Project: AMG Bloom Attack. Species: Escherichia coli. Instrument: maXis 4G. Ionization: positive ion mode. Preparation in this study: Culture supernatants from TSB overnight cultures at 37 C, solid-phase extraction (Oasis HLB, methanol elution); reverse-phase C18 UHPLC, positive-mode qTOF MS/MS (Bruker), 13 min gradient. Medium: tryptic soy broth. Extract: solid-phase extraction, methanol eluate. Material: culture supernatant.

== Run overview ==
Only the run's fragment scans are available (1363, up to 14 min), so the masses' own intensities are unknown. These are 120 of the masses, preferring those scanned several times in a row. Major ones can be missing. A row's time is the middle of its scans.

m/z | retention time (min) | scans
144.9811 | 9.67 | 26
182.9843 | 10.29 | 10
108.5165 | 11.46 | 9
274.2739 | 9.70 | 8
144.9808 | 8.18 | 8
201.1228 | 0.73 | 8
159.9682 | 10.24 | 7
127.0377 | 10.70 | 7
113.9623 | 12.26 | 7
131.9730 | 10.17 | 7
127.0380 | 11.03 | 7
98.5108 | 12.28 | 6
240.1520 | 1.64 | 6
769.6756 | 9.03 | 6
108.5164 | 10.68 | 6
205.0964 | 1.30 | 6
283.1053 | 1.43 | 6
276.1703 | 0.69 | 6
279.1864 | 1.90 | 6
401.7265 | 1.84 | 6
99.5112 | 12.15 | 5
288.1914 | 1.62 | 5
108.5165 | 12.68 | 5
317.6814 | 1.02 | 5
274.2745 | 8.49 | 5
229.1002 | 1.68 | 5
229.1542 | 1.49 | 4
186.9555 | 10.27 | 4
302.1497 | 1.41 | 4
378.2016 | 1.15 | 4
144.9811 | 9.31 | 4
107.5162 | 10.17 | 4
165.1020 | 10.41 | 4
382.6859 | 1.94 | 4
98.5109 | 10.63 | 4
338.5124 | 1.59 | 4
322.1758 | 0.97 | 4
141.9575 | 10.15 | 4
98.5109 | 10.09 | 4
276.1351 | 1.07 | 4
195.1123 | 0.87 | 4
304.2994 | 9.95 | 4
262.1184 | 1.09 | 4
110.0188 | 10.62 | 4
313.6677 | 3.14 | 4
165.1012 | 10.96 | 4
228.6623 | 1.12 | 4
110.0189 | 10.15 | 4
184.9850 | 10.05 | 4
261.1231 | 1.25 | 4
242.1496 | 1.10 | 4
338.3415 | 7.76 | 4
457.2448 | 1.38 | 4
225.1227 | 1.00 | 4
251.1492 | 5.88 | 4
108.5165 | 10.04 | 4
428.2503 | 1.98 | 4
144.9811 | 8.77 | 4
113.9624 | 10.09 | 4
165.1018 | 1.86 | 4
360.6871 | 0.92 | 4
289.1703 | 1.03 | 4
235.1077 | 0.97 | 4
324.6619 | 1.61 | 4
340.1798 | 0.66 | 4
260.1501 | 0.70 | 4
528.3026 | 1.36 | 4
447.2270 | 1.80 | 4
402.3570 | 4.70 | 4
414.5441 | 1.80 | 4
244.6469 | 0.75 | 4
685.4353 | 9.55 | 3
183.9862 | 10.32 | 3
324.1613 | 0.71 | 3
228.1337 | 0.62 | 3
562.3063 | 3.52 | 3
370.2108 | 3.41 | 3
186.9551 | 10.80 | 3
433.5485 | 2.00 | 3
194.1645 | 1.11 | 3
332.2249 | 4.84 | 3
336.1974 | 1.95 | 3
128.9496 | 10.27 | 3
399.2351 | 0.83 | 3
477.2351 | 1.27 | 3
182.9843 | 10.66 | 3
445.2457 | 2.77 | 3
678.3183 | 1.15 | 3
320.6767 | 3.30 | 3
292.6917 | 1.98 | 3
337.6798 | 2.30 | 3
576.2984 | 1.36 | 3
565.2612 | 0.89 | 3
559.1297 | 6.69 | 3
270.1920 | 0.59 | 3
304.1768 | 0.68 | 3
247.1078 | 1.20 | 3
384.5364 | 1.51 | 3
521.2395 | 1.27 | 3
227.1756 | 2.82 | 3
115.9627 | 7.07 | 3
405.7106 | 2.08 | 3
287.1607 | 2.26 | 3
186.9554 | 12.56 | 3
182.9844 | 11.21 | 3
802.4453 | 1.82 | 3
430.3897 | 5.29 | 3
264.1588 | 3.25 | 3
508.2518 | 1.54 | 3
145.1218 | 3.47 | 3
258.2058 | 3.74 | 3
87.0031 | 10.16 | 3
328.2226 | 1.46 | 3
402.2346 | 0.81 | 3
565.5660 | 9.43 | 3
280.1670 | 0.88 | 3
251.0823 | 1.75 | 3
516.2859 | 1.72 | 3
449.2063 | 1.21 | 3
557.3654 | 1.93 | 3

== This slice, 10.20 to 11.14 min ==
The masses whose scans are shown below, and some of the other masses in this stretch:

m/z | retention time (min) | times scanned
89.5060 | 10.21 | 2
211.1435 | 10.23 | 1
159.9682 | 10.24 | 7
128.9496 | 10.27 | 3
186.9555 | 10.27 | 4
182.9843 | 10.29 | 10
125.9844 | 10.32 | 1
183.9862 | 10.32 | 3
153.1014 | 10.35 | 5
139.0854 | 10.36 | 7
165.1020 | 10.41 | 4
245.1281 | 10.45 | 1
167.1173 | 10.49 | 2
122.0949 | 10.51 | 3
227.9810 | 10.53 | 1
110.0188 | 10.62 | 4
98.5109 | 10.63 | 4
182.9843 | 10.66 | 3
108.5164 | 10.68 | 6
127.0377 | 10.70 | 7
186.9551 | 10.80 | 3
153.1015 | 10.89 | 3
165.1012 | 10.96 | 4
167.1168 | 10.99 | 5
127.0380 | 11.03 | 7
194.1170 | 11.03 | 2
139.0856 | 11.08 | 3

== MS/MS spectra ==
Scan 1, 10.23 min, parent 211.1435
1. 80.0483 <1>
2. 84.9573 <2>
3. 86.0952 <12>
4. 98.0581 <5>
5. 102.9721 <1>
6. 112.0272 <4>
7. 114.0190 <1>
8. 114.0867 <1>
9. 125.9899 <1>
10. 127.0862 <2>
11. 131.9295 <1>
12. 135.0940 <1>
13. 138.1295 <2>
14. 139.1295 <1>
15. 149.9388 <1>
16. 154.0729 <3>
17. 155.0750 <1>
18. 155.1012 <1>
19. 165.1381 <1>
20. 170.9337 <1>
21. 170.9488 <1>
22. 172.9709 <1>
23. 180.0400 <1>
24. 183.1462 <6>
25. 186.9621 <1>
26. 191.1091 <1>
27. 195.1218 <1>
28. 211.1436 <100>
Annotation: [M+H]+ of C11H18N2O2; a weak lead is Cyclo(proline-leucine), CC(C)CC1NC(=O)C2CCCN2C1=O or something close to it. Likely class: Carboxylic acids and derivatives.
Ranked candidates for C11H18N2O2 [M+H]+:
Cyclo(proline-leucine), CC(C)CC1NC(=O)C2CCCN2C1=O 0.34
CCCCC1NC(=O)C2CCCN2C1=O 0.04
something else 0.62
Peak assignments:
211.1436 = precursor
165.1381 = C10H17N2+ (loss of CH2O2)
127.0862 = C6H11N2O+ (loss of C5H8O)
86.0952 = C5H12N+ (loss of C6H7NO2)
80.0483 = C5H6N+ (loss of C6H13NO2)

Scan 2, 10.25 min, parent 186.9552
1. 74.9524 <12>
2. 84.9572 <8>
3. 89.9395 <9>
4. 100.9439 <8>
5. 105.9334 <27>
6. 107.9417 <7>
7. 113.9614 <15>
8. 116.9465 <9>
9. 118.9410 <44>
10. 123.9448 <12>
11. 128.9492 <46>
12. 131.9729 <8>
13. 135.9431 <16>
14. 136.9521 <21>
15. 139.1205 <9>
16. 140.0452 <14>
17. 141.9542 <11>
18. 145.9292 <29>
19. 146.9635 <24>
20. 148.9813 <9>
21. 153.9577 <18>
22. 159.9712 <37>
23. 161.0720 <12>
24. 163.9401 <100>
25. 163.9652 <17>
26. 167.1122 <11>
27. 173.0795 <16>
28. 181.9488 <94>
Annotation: Reads as inorganic or metal-containing ion. This scan alone may not settle the call.

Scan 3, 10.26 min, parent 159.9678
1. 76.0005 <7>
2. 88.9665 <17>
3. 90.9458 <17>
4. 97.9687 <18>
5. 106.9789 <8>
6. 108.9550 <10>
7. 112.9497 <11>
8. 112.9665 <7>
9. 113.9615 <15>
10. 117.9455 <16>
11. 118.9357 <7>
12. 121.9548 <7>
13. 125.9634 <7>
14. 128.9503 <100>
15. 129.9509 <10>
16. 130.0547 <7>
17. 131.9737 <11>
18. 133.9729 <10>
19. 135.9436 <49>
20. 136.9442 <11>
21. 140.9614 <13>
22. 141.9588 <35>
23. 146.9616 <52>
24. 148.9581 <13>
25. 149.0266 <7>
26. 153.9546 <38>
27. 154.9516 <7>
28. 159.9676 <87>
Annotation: Reads as inorganic or metal-containing ion. This scan alone may not settle the call.

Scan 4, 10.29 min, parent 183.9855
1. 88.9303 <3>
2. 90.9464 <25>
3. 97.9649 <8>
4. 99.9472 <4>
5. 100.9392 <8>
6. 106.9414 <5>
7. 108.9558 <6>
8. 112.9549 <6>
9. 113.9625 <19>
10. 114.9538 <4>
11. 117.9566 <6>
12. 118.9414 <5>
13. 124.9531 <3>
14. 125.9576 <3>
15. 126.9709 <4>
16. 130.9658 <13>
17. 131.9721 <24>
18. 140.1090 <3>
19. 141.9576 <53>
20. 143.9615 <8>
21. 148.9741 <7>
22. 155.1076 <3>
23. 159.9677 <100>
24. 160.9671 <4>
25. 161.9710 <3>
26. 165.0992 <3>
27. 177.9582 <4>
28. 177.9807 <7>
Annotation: Reads as inorganic or metal-containing ion.

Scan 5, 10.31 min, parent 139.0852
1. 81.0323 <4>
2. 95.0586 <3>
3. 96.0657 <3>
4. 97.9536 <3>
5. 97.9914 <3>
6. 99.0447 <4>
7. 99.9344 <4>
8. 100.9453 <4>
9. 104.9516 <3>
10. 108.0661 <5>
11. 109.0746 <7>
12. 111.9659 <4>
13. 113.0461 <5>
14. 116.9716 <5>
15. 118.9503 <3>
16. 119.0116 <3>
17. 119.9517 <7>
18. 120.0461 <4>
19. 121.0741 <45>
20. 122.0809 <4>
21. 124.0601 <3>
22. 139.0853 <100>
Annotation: Likely formula C7H10N2O ([M+H]+, ion C7H11N2O+). This scan alone may not settle the call.
Ranked candidates for C7H10N2O [M+H]+:
3-(2-methyl-1H-imidazol-5-yl)prop-2-en-1-ol, Cc1ncc(C=CCO)[nH]1 0.07
3-(5-methyl-1H-imidazol-4-yl)prop-2-en-1-ol, Cc1[nH]cnc1C=CCO 0.06
something else 0.87
Peak assignments:
139.0853 = precursor
121.0741 = C7H9N2+ (loss of H2O)
109.0746 = C6H9N2+ (loss of CH2O)
95.0586 = C5H7N2+ (loss of C2H4O)
81.0323 = C5H5O+ (loss of C2H6N2)

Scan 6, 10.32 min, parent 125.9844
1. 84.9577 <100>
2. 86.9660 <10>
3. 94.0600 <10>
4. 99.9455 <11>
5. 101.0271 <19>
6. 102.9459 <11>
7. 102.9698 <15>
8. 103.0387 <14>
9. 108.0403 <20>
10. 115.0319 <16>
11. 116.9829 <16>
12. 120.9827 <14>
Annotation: Reads as inorganic or metal-containing ion. This scan alone may not settle the call.

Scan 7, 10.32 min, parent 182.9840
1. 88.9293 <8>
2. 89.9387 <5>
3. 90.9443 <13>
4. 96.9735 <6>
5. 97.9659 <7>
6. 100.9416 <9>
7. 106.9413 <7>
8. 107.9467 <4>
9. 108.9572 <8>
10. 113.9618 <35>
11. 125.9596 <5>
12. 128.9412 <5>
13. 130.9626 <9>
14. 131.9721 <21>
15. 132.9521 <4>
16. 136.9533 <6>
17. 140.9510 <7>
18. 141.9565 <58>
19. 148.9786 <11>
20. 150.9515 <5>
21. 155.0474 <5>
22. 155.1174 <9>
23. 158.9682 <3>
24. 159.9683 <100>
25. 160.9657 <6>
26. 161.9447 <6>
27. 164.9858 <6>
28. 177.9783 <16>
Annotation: Reads as inorganic or metal-containing ion.

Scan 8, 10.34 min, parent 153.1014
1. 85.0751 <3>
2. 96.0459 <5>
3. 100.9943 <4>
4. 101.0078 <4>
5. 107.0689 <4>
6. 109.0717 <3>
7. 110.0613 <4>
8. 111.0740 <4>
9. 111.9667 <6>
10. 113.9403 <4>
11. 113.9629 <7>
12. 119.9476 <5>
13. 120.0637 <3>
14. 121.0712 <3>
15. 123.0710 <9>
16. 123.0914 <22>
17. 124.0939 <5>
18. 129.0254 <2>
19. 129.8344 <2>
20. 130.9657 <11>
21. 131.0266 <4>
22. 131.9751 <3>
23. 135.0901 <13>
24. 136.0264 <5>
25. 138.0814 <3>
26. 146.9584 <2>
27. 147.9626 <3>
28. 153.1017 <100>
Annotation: Tentative composition C8H13N2O+.

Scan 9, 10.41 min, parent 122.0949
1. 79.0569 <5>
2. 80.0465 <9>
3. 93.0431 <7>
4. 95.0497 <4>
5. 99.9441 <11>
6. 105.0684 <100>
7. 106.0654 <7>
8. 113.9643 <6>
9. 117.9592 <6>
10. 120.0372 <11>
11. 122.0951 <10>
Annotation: Neutral losses: NH3 to 105.0684. Low-mass fragments fit 106.0654 C7H8N+.

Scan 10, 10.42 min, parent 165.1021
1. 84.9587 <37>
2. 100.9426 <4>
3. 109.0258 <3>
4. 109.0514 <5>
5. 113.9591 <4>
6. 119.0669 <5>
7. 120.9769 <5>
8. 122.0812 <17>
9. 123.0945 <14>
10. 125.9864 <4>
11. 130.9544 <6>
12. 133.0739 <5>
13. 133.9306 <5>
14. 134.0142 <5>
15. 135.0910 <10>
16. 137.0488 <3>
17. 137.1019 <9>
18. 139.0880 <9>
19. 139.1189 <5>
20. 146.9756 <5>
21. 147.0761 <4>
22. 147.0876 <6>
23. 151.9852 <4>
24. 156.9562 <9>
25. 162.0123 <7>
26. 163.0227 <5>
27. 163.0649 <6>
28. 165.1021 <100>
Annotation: Tentative composition C9H13N2O+.

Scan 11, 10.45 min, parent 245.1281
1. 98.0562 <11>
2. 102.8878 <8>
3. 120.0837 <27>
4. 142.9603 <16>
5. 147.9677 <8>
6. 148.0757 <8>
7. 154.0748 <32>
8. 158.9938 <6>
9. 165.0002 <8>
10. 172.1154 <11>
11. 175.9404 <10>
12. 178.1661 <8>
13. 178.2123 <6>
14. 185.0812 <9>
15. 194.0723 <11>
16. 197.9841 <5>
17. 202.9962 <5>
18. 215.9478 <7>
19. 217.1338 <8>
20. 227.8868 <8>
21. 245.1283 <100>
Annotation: Likely formula C14H16N2O2 ([M+H]+, ion C14H17N2O2+).

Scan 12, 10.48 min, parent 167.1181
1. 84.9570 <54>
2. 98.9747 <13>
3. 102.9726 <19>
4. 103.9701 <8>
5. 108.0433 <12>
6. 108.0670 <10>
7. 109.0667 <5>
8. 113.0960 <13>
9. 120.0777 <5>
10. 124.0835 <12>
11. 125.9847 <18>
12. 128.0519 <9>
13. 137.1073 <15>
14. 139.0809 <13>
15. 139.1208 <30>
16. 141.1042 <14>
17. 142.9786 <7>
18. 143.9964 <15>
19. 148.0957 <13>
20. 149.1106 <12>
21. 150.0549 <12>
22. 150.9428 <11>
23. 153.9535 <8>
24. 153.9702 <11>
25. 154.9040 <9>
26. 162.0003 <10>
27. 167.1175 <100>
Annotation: Tentative composition C9H15N2O+. This scan alone may not settle the call.

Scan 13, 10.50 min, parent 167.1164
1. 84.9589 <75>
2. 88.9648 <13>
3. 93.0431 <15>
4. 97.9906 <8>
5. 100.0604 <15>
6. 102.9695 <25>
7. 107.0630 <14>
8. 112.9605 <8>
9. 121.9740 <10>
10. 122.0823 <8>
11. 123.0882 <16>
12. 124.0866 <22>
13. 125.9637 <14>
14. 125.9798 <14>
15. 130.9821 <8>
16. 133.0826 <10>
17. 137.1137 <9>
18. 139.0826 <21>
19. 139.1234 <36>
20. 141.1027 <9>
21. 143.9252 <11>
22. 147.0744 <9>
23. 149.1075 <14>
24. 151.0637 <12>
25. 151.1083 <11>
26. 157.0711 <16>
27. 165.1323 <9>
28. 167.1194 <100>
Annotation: Low-mass fragments fit 139.1234 C8H15N2+.

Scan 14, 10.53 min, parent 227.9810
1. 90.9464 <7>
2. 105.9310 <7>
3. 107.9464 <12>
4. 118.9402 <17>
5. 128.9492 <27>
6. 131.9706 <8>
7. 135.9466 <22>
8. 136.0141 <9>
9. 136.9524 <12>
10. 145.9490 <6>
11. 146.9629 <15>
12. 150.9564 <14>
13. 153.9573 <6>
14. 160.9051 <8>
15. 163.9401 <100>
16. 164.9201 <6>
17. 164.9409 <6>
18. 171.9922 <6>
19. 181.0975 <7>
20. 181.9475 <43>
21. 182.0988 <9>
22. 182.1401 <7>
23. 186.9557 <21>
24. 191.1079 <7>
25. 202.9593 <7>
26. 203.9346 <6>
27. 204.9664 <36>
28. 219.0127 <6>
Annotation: Reads as inorganic or metal-containing ion.

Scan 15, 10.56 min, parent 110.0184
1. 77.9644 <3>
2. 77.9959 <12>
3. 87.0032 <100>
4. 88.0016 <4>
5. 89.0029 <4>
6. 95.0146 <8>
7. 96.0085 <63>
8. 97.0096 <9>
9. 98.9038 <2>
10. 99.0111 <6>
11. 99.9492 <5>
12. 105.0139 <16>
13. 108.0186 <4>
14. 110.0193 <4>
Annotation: Reads as inorganic or metal-containing ion.

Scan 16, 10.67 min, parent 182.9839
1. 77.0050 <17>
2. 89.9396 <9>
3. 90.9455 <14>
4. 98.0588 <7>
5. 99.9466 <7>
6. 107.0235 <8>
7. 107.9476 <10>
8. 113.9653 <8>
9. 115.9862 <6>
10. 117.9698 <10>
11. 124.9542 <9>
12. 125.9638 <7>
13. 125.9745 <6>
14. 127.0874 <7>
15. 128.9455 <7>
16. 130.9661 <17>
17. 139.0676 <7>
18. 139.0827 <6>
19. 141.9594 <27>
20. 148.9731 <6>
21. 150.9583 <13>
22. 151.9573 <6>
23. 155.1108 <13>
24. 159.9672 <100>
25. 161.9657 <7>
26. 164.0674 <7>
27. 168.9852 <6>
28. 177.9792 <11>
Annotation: Reads as inorganic or metal-containing ion. This scan alone may not settle the call.

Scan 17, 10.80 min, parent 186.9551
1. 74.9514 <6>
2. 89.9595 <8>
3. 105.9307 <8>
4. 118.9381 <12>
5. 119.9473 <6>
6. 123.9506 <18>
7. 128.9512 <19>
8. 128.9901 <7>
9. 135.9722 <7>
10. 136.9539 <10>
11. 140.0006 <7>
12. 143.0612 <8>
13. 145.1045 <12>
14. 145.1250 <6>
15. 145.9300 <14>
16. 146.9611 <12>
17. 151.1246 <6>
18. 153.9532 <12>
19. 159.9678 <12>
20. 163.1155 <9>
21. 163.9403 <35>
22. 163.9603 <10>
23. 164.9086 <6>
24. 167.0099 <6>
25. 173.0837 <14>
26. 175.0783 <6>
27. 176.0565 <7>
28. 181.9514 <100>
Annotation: Tentative composition C4H5Cl2O4+. This scan alone may not settle the call. Much of the strong signal is not assigned to this ion.

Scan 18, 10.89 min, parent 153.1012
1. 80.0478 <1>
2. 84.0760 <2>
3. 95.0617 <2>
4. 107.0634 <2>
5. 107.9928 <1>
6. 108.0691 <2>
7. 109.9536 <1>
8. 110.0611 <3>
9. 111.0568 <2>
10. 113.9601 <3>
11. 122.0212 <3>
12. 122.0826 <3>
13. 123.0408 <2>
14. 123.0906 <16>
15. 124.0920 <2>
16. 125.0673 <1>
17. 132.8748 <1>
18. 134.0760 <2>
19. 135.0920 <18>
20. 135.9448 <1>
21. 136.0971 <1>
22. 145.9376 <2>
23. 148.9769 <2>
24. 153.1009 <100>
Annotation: Likely formula C8H12N2O ([M+H]+, ion C8H13N2O+). This scan alone may not settle the call.
Peak assignments:
153.1009 = precursor
135.0920 = C8H11N2+ (loss of H2O)
123.0906 = C7H11N2+ (loss of CH2O)
110.0611 = C6H8NO+ (loss of C2H5N)
95.0617 = C5H7N2+ (loss of C3H6O)
80.0478 = C5H6N+ (loss of C3H7NO)

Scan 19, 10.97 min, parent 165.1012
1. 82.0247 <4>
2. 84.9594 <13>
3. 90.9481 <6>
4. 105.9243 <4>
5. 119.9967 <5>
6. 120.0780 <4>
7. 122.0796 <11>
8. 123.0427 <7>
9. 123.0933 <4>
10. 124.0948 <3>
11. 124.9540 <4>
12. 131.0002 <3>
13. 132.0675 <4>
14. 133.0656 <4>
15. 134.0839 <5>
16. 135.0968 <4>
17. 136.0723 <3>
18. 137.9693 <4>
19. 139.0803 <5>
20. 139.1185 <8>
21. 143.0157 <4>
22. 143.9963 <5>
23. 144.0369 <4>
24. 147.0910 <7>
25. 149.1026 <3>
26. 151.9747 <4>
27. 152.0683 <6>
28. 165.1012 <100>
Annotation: Tentative composition C9H13N2O+. This scan alone may not settle the call.

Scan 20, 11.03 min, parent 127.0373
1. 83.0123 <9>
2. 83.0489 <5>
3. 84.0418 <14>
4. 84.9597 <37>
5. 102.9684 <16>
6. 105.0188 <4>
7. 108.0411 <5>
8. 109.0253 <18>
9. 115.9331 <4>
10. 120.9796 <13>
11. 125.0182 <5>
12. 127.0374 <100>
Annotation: Reads as inorganic or metal-containing ion.

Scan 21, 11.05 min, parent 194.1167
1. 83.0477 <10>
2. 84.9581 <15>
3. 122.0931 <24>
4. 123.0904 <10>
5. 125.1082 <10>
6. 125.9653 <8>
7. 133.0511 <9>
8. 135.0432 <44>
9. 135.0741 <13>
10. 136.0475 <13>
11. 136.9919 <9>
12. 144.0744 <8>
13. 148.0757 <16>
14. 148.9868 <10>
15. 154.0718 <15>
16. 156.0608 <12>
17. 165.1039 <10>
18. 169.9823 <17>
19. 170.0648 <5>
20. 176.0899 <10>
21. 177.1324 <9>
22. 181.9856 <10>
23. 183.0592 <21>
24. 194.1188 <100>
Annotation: Tentative composition C11H16NO2+. This scan alone may not settle the call.

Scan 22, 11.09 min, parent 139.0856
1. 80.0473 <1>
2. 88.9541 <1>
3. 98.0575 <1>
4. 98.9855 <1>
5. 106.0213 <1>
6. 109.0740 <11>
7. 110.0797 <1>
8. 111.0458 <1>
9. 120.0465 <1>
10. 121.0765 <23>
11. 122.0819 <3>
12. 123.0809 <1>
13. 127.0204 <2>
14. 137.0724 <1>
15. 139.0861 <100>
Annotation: Likely formula C7H10N2O ([M+H]+, ion C7H11N2O+). This scan alone may not settle the call.
Peak assignments:
139.0861 = precursor
121.0765 = C7H9N2+ (loss of H2O)

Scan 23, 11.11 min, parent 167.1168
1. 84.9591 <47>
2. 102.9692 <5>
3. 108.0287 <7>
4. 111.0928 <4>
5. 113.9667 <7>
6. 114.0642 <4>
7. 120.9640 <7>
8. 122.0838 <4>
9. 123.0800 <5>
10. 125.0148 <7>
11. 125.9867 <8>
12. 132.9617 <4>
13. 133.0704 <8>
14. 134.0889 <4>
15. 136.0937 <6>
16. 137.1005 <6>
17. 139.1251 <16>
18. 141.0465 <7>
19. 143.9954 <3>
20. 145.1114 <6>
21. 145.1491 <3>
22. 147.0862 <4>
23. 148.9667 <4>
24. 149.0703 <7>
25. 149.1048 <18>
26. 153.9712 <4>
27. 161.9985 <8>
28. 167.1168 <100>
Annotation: Composition C9H15N2O+; not identified further. This scan alone may not settle the call.

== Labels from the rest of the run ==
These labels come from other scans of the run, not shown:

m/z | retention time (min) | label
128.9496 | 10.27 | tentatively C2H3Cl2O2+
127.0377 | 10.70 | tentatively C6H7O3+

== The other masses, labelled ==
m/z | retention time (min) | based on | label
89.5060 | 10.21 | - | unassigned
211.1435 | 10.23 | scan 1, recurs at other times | tentatively Cyclo(proline-leucine) or an isomer, C11H18N2O2 [M+H]+ (perhaps background, or a peak's tail)
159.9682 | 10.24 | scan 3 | probably an inorganic or metal-containing ion
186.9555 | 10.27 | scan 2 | probably an inorganic or metal-containing ion
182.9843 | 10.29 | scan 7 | probably an inorganic or metal-containing ion
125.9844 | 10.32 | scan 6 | probably an inorganic or metal-containing ion
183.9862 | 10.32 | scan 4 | probably an inorganic or metal-containing ion
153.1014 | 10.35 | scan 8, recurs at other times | tentatively C8H13N2O+ (perhaps background, or a peak's tail)
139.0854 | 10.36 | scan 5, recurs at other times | probably C7H10N2O [M+H]+ (perhaps background, or a peak's tail)
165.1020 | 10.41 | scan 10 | tentatively C9H13N2O+
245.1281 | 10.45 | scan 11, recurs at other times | probably C14H16N2O2 [M+H]+ (perhaps background, or a peak's tail)
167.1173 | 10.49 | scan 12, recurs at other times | tentatively C9H15N2O+ (perhaps background, or a peak's tail)
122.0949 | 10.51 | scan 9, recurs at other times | unassigned (perhaps background, or a peak's tail)
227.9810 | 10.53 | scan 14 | probably an inorganic or metal-containing ion
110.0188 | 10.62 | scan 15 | probably an inorganic or metal-containing ion
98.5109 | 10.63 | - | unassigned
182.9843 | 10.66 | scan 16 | probably an inorganic or metal-containing ion
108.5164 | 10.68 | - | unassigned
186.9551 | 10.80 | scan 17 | tentatively C4H5Cl2O4+ (the spectrum may be mixed)
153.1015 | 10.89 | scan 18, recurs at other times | probably C8H12N2O [M+H]+ (perhaps background, or a peak's tail)
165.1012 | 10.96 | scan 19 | tentatively C9H13N2O+
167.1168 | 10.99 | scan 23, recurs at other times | probably C9H15N2O+ (perhaps background, or a peak's tail)
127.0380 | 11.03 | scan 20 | probably an inorganic or metal-containing ion
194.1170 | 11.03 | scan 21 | tentatively C11H16NO2+
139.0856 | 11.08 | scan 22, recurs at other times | probably C7H10N2O [M+H]+ (perhaps background, or a peak's tail)